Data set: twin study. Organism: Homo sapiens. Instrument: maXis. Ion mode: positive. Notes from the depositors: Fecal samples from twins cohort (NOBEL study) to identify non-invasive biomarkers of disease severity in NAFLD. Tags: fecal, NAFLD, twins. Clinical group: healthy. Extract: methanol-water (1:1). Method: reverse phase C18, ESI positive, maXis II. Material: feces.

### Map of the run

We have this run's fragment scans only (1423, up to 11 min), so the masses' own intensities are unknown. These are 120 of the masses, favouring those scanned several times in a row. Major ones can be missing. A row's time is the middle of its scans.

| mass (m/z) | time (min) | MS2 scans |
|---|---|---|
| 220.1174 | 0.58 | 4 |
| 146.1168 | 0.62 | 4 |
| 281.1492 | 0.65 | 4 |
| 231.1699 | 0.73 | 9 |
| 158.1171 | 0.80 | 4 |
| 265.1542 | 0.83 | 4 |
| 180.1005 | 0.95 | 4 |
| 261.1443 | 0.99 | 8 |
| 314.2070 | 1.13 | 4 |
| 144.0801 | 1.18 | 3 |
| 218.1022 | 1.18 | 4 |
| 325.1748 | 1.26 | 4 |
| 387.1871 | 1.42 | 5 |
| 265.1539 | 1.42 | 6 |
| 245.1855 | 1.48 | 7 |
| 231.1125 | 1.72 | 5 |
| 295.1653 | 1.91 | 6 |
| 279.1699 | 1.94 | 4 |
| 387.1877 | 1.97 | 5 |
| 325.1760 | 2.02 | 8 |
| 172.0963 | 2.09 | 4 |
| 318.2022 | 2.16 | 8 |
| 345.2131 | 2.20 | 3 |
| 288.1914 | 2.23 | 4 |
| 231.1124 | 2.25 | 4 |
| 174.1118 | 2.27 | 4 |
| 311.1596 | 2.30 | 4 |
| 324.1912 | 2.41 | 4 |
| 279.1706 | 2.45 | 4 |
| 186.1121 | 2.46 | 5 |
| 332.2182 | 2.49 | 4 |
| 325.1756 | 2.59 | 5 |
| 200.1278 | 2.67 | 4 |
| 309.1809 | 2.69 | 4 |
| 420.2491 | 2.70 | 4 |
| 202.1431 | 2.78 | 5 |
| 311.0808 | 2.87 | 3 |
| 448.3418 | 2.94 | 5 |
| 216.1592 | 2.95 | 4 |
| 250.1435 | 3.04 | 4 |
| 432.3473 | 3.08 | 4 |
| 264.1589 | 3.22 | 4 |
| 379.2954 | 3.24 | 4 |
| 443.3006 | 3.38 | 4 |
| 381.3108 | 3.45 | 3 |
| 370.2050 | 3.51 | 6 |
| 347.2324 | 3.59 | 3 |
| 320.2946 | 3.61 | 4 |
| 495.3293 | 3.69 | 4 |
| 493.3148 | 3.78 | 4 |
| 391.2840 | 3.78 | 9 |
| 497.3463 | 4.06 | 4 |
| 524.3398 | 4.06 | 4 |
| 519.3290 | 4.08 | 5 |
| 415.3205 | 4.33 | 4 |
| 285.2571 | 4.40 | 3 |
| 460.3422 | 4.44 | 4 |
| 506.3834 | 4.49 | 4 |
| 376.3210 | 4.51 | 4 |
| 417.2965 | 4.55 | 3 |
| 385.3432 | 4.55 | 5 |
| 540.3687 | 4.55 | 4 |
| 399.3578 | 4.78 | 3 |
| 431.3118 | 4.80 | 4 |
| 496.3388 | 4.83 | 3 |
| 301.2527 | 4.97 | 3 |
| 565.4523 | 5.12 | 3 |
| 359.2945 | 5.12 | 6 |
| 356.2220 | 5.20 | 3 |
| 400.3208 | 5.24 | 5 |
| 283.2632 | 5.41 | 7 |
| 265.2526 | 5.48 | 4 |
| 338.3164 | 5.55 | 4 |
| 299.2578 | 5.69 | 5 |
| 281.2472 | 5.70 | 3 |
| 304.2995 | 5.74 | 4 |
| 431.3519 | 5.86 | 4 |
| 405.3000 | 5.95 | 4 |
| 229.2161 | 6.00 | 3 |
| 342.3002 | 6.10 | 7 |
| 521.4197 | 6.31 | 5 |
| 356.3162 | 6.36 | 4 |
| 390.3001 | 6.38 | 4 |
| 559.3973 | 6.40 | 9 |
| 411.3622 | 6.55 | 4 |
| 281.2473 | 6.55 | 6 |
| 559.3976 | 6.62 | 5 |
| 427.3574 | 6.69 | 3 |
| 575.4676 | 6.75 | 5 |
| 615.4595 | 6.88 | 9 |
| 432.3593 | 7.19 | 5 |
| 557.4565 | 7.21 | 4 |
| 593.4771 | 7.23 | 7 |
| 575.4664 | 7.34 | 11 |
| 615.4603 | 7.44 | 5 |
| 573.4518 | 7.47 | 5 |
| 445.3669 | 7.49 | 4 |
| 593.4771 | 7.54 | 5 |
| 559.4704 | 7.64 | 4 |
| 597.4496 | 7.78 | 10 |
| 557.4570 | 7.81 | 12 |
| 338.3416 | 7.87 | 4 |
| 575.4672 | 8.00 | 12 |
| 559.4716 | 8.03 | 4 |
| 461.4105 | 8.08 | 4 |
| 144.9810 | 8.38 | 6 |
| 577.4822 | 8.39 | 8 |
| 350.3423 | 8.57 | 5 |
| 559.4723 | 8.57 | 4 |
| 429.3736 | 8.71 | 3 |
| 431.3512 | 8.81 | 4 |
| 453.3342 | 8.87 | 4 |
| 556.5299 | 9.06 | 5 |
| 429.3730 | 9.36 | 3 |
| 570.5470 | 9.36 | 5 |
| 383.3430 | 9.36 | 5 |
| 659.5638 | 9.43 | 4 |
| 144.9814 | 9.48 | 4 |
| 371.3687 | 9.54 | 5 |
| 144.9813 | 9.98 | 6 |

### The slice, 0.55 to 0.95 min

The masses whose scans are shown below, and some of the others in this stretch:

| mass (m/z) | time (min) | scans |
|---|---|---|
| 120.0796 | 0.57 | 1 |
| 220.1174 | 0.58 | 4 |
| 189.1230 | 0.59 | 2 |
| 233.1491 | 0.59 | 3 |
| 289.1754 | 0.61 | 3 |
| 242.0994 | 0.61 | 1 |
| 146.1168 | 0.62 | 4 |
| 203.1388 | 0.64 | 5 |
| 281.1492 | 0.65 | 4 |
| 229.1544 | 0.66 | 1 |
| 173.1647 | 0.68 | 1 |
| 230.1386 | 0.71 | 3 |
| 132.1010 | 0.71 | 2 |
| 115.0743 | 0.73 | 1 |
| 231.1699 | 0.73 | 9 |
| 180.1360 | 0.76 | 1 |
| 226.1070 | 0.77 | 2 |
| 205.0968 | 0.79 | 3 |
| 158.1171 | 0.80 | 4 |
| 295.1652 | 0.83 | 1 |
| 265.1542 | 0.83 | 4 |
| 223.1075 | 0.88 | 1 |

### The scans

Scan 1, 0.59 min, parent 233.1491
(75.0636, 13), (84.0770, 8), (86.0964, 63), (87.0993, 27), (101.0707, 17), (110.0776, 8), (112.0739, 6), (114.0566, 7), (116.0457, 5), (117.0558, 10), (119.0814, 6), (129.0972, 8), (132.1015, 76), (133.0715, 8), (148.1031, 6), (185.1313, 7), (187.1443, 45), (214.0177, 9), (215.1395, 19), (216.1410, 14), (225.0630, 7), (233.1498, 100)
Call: Small ions: 132.1015 C6H14NO2+, 119.0814 C4H11N2O2+, 101.0707 C4H9N2O+, 86.0964 C5H12N+.

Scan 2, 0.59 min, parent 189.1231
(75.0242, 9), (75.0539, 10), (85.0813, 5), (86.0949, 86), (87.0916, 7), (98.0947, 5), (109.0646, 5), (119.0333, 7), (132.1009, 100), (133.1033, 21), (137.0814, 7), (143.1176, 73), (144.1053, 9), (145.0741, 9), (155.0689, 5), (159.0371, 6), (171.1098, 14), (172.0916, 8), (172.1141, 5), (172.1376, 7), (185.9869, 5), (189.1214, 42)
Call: C8H17N2O3+; most likely C8H16N2O3 as [M+H]+. No structure assigned. (p = 0.93). Class: Carboxylic acids and derivatives. A better scan would help confirm this.
Candidates for C8H16N2O3 [M+H]+, with the chance of each:
- 0.15 Gly-Ile, CCC(C)C(NC(=O)CN)C(=O)O
- 0.85 none of these
Assigned peaks:
- 75.0539 C2H7N2O+
- 86.0949 C5H12N+
- 87.0916 C4H11N2+
- 109.0646 C7H9O+
- 132.1009 C6H14NO2+ (C2H3NO lost)
- 143.1176 C7H15N2O+ (CH2O2 lost)
- 189.1214 precursor

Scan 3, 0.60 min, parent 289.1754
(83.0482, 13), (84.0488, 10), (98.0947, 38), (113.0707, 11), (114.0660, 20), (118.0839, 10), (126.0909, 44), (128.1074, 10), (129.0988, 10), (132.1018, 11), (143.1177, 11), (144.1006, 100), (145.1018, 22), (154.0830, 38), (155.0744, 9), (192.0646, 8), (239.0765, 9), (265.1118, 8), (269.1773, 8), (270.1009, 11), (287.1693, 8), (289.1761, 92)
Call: Losses from the precursor: C6H10O4 to 143.1177. Small ions: 126.0909 C7H12NO+, 113.0707 C5H9N2O+.

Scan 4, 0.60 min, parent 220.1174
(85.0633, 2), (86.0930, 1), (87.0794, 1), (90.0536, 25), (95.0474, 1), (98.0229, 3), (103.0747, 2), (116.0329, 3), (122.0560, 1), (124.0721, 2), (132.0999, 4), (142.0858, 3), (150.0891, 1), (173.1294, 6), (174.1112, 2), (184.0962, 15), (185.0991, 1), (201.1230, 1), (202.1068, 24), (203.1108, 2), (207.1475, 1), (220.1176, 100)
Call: [M+H]+ of C9H17NO5, probably pantothenic acid, CC(C)(CO)C(O)C(=O)NCCC(=O)O. (p = 0.86). Class: Organooxygen compounds. A better scan would help confirm this.
Candidates for C9H17NO5 [M+H]+, with the chance of each:
- 0.86 pantothenic acid, CC(C)(CO)C(O)C(=O)NCCC(=O)O
- 0.14 none of these
Assigned peaks:
- 85.0633 C5H9O+
- 87.0794 C5H11O+
- 90.0536 C3H8NO2+
- 98.0229 C4H4NO2+
- 103.0747 C5H11O2+ (*C(O)C(C)(C)CO)
- 116.0329 C4H6NO3+ (*C(=O)NCCC(=O)O)
- 142.0858 C7H12NO2+ (C2H6O3 lost)
- 174.1112 C8H16NO3+ (CH2O2 lost)
- 184.0962 C9H14NO3+ (2 H2O lost)
- 202.1068 C9H16NO4+ (H2O lost)
- 220.1176 precursor

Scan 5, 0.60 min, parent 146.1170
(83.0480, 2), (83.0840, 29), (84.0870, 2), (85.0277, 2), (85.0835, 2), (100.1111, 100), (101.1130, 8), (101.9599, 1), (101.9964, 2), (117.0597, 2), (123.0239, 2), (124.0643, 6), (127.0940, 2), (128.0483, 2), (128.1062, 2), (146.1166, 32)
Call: The ion is C7H16NO2+. (p = 0.96). Class: Carboxylic acids and derivatives. A better scan would help confirm this.
Assigned peaks:
- 100.1111 C6H14N+ (CH2O2 lost)
- 146.1166 precursor

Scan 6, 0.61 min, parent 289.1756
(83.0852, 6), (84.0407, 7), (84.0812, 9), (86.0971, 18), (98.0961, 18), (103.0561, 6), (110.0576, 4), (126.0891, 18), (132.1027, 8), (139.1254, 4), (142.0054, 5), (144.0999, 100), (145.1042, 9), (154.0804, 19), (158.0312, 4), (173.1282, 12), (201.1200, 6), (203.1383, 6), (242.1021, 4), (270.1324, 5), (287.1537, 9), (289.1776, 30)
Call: Best ion formula, uncertain: C13H25N2O5+. The call may need more than this one scan. Some main peaks are unassigned, so the spectrum may be mixed.

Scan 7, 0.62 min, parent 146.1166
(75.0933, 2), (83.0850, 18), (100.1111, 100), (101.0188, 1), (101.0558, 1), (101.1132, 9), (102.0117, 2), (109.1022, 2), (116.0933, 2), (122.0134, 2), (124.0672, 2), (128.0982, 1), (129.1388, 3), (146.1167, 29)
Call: Losses from the precursor: CH2O2 to 100.1111. Small ions: 100.1111 C6H14N+, 83.0850 C6H11+.

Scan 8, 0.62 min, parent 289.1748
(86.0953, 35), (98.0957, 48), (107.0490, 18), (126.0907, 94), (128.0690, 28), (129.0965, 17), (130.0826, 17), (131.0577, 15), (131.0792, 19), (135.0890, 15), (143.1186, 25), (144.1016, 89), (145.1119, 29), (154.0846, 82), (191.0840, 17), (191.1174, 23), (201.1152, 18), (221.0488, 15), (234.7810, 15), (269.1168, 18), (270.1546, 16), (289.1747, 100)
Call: Losses from the precursor: C8H13NO5 to 86.0953. Small ions: 144.1016 C7H14NO2+, 126.0907 C7H12NO+, 98.0957 C6H12N+, 86.0953 C5H12N+.

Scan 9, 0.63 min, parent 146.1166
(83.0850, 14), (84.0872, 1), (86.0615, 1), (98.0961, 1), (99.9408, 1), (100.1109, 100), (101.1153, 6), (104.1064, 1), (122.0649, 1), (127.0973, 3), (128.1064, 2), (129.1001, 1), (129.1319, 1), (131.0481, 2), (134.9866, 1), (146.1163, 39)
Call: The ion is C7H16NO2+. (p = 1.00). Class: Carboxylic acids and derivatives.
Assigned peaks:
- 83.0850 C6H11+ (CH5NO2 lost)
- 100.1109 C6H14N+ (CH2O2 lost)
- 146.1163 precursor

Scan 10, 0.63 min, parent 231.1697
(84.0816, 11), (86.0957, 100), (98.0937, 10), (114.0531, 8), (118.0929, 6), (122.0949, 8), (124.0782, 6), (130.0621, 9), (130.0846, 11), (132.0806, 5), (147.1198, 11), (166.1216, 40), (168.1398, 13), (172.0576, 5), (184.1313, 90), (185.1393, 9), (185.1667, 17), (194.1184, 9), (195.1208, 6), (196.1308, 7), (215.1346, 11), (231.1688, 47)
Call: C11H23N2O3+; most likely C11H22N2O3 as [M+H]+. No structure assigned. (p = 0.78). Class: Carboxylic acids and derivatives.
Assigned peaks:
- 86.0957 C5H12N+
- 122.0949 C8H12N+
- 130.0846 C6H12NO2+
- 132.0806 C9H10N+
- 166.1216 C10H16NO+
- 184.1313 C10H18NO2+ (CH5NO lost)
- 231.1688 precursor

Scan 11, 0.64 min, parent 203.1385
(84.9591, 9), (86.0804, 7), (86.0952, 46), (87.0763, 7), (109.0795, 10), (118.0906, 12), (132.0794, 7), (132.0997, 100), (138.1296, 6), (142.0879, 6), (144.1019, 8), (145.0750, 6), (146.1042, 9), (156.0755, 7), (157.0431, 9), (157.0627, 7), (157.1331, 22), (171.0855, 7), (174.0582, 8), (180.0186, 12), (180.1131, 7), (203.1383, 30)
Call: The ion is C9H19N2O3+. Some main peaks are unassigned, so the spectrum may be mixed.

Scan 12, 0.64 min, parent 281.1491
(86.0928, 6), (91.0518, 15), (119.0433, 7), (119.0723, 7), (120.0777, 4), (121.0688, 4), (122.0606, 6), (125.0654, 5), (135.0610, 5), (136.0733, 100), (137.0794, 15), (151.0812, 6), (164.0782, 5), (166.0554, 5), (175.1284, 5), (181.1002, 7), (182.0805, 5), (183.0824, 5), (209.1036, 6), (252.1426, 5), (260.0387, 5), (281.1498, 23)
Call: The ion is C14H21N2O4+.

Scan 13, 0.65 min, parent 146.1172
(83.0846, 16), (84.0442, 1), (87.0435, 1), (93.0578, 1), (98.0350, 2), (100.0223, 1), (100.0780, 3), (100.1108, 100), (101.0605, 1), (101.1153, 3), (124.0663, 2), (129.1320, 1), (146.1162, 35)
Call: The ion is C7H16NO2+. (p = 1.00). Class: Carboxylic acids and derivatives.
Assigned peaks:
- 83.0846 C6H11+ (CH5NO2 lost)
- 100.1108 C6H14N+ (CH2O2 lost)
- 146.1162 precursor

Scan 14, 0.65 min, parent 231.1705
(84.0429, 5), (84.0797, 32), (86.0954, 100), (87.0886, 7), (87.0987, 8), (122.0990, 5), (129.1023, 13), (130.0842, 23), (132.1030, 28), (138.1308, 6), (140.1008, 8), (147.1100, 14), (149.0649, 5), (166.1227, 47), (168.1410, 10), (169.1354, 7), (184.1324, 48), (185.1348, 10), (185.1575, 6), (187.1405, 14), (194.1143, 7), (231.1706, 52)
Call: Best ion formula, uncertain: C11H23N2O3+. (p = 0.69). Class: Carboxylic acids and derivatives.
Assigned peaks:
- 84.0429 C4H6NO+
- 84.0797 C5H10N+
- 86.0954 C5H12N+
- 129.1023 C6H13N2O+
- 184.1324 C10H18NO2+ (CH5NO lost)
- 231.1706 precursor

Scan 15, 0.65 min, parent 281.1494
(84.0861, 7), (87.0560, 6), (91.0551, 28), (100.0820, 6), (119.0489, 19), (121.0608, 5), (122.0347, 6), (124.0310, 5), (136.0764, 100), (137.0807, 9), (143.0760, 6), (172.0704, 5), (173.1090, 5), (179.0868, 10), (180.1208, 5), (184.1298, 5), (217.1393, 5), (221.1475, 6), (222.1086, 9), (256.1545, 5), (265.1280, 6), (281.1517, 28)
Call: C14H21N2O4+; most likely C14H20N2O4 as [M+H]+. No structure assigned.

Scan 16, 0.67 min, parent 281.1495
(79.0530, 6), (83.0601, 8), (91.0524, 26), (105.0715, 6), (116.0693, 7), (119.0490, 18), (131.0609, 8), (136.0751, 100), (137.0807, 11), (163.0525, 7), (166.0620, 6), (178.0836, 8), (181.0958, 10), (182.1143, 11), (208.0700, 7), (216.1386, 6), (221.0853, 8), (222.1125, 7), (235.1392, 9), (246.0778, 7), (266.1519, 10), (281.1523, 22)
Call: C14H21N2O4+; most likely C14H20N2O4 as [M+H]+. No structure assigned. (p = 0.80). Class: Carboxylic acids and derivatives.
Assigned peaks:
- 79.0530 C6H7+
- 83.0601 C4H7N2+
- 116.0693 C5H10NO2+
- 119.0490 C8H7O+
- 136.0751 C8H10NO+
- 163.0525 C13H7+
- 181.0958 C9H13N2O2+

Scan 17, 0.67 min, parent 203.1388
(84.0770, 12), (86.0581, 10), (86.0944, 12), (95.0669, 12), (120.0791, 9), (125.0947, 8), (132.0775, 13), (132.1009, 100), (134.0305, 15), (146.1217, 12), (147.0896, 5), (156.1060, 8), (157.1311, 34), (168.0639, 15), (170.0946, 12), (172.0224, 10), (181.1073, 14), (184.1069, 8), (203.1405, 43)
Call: C9H19N2O3+; most likely C9H18N2O3 as [M+H]+. No structure assigned.

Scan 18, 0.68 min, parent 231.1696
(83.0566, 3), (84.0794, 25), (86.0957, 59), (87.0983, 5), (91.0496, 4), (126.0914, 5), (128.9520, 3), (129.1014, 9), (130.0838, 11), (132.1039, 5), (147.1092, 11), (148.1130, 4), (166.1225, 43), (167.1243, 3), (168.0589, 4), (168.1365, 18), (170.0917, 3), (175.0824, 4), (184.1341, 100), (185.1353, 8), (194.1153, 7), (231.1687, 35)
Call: C11H23N2O3+; most likely C11H22N2O3 as [M+H]+. No structure assigned. (p = 0.86). Class: Carboxylic acids and derivatives. A better scan would help confirm this.
Candidates for C11H22N2O3 [M+H]+, with the chance of each:
- 0.06 Leucylvaline, CC(C)CC(N)C(=O)NC(C(=O)O)C(C)C
- 0.04 6-amino-2-(3-methylbutanoylamino)hexanoic acid, CC(C)CC(=O)NC(CCCCN)C(=O)O
- 0.03 Valylleucine, CC(C)CC(NC(=O)C(N)C(C)C)C(=O)O
- 0.87 none of these
Assigned peaks:
- 84.0794 C5H10N+
- 86.0957 C5H12N+
- 126.0914 C7H12NO+
- 129.1014 C6H13N2O+
- 166.1225 C10H16NO+
- 168.1365 C10H18NO+ (CH5NO2 lost)
- 231.1687 precursor

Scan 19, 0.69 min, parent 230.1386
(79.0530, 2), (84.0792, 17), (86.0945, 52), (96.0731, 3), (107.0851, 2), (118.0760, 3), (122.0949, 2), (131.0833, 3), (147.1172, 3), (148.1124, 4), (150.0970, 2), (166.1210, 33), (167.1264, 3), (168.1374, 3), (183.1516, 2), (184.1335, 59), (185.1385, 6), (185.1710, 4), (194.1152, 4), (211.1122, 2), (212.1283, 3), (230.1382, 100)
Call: C11H20NO4+; most likely C11H19NO4 as [M+H]+. No structure assigned.

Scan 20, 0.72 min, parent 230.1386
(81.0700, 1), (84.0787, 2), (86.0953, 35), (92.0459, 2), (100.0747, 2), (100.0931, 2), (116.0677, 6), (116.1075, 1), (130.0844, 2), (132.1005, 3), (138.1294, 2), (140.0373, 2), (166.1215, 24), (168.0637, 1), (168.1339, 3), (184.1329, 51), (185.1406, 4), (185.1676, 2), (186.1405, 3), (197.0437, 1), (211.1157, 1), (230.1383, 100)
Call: C11H20NO4+; most likely C11H19NO4 as [M+H]+. No structure assigned. (p = 0.91). Class: Carboxylic acids and derivatives.
Candidates for C11H19NO4 [M+H]+, with the chance of each:
- 0.48 1-(5-carboxypentyl)pyrrolidine-2-carboxylic acid, O=C(O)CCCCCN1CCCC1C(=O)O
- 0.04 CC(C)CC(C(=O)O)N1CCCC1C(=O)O
- 0.48 none of these
Assigned peaks:
- 86.0953 C5H12N+
- 100.0747 C5H10NO+
- 132.1005 C6H14NO2+ (C5H6O2 lost)
- 166.1215 C10H16NO+ (CH2O2 + H2O lost)
- 184.1329 C10H18NO2+ (CH2O2 lost)
- 230.1383 precursor

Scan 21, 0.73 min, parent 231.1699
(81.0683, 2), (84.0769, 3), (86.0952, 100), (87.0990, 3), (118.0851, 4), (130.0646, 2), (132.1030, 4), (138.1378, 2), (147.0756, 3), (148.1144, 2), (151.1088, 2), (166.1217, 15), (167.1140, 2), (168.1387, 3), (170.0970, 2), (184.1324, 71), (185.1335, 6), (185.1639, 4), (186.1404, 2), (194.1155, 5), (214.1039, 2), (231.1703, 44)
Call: C11H23N2O3+; most likely C11H22N2O3 as [M+H]+. No structure assigned. (p = 0.86). Class: Carboxylic acids and derivatives. A better scan would help confirm this.
Assigned peaks:
- 86.0952 C5H12N+
- 118.0851 C5H12NO2+
- 166.1217 C10H16NO+
- 184.1324 C10H18NO2+ (CH5NO lost)
- 185.1639 C10H21N2O+ (CH2O2 lost)
- 231.1703 precursor

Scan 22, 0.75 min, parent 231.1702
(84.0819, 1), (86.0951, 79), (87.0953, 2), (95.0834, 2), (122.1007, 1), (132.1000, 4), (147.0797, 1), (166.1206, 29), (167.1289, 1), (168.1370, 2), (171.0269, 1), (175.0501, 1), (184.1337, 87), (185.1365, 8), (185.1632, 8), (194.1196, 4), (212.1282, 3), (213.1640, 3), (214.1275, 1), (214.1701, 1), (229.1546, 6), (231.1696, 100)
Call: The ion is C11H23N2O3+. A better scan would help confirm this.

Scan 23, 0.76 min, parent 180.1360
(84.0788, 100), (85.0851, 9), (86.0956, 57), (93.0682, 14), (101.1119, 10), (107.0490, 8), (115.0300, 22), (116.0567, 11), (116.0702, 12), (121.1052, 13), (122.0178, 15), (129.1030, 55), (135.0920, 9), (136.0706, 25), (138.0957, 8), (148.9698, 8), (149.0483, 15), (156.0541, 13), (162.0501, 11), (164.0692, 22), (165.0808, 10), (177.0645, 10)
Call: Small ions: 86.0956 C5H12N+.

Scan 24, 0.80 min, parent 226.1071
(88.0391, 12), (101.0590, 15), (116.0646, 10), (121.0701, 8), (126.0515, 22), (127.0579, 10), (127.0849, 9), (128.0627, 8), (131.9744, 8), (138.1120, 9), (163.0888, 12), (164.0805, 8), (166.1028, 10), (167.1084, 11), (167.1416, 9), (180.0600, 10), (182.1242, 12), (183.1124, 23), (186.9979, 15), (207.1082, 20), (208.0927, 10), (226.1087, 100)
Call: Small ions: 101.0590 C5H9O2+, 88.0391 C3H6NO2+.

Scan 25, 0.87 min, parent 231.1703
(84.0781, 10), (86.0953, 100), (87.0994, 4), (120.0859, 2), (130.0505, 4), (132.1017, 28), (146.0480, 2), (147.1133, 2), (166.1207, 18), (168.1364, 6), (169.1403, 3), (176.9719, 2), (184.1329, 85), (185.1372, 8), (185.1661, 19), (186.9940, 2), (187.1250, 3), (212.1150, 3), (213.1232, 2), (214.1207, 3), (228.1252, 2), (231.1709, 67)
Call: C11H23N2O3+; most likely C11H22N2O3 as [M+H]+. No structure assigned. (p = 0.93). Class: Carboxylic acids and derivatives.
Assigned peaks:
- 86.0953 C5H12N+
- 132.1017 C6H14NO2+ (C5H9NO lost)
- 166.1207 C10H16NO+
- 168.1364 C10H18NO+ (CH5NO2 lost)
- 184.1329 C10H18NO2+ (CH5NO lost)
- 231.1709 precursor

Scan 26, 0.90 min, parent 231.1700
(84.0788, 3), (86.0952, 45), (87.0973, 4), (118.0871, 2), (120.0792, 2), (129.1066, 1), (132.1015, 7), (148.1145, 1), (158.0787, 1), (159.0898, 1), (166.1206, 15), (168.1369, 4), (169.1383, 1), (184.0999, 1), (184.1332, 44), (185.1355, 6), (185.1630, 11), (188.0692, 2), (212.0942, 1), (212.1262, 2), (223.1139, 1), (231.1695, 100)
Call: The ion is C11H23N2O3+. A better scan would help confirm this.

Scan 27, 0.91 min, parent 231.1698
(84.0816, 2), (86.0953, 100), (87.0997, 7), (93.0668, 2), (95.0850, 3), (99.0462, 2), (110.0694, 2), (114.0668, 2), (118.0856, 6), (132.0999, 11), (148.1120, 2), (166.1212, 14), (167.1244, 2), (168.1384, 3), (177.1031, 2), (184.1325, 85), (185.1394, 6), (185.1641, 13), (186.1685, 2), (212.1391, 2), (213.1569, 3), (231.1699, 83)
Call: C11H23N2O3+; most likely C11H22N2O3 as [M+H]+. No structure assigned. (p = 0.83). Class: Carboxylic acids and derivatives.
Candidates for C11H22N2O3 [M+H]+, with the chance of each:
- 0.12 CCCCNCC(=O)NC(C(=O)O)C(C)C
- 0.88 none of these
Assigned peaks:
- 86.0953 C5H12N+
- 118.0856 C5H12NO2+
- 166.1212 C10H16NO+
- 184.1325 C10H18NO2+ (CH5NO lost)
- 185.1641 C10H21N2O+ (CH2O2 lost)
- 231.1699 precursor

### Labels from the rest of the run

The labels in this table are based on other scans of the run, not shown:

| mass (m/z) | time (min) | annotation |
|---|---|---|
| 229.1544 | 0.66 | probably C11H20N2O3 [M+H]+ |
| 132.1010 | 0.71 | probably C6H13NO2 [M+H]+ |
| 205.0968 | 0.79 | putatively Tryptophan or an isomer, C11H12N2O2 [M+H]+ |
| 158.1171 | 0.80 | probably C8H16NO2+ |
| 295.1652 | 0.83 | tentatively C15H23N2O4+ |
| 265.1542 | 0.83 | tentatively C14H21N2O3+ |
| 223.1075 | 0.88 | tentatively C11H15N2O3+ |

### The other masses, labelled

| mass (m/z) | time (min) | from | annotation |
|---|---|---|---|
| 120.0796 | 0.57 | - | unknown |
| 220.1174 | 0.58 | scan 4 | likely pantothenic acid, C9H17NO5 [M+H]+ |
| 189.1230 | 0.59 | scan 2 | probably C8H16N2O3 [M+H]+ |
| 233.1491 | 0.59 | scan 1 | unknown |
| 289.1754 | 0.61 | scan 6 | tentatively C13H25N2O5+ (the spectrum may be mixed) |
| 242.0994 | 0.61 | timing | probably [M+Na]+ of the molecule that gives 220.1174 (likely pantothenic acid) |
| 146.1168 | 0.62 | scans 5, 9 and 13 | probably C7H16NO2+ |
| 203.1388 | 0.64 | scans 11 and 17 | probably C9H18N2O3 [M+H]+ |
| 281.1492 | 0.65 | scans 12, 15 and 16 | probably C14H20N2O4 [M+H]+ |
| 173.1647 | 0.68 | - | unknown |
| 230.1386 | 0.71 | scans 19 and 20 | probably C11H19NO4 [M+H]+ |
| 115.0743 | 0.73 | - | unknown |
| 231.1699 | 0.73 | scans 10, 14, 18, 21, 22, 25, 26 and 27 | probably C11H22N2O3 [M+H]+ |
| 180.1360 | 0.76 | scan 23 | unknown |
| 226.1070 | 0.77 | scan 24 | unknown |

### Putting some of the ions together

- At 0.58 min, 2 masses probably come from one molecule, likely pantothenic acid (C9H17NO5): 220.1174 [M+H]+ and 242.0994 [M+Na]+.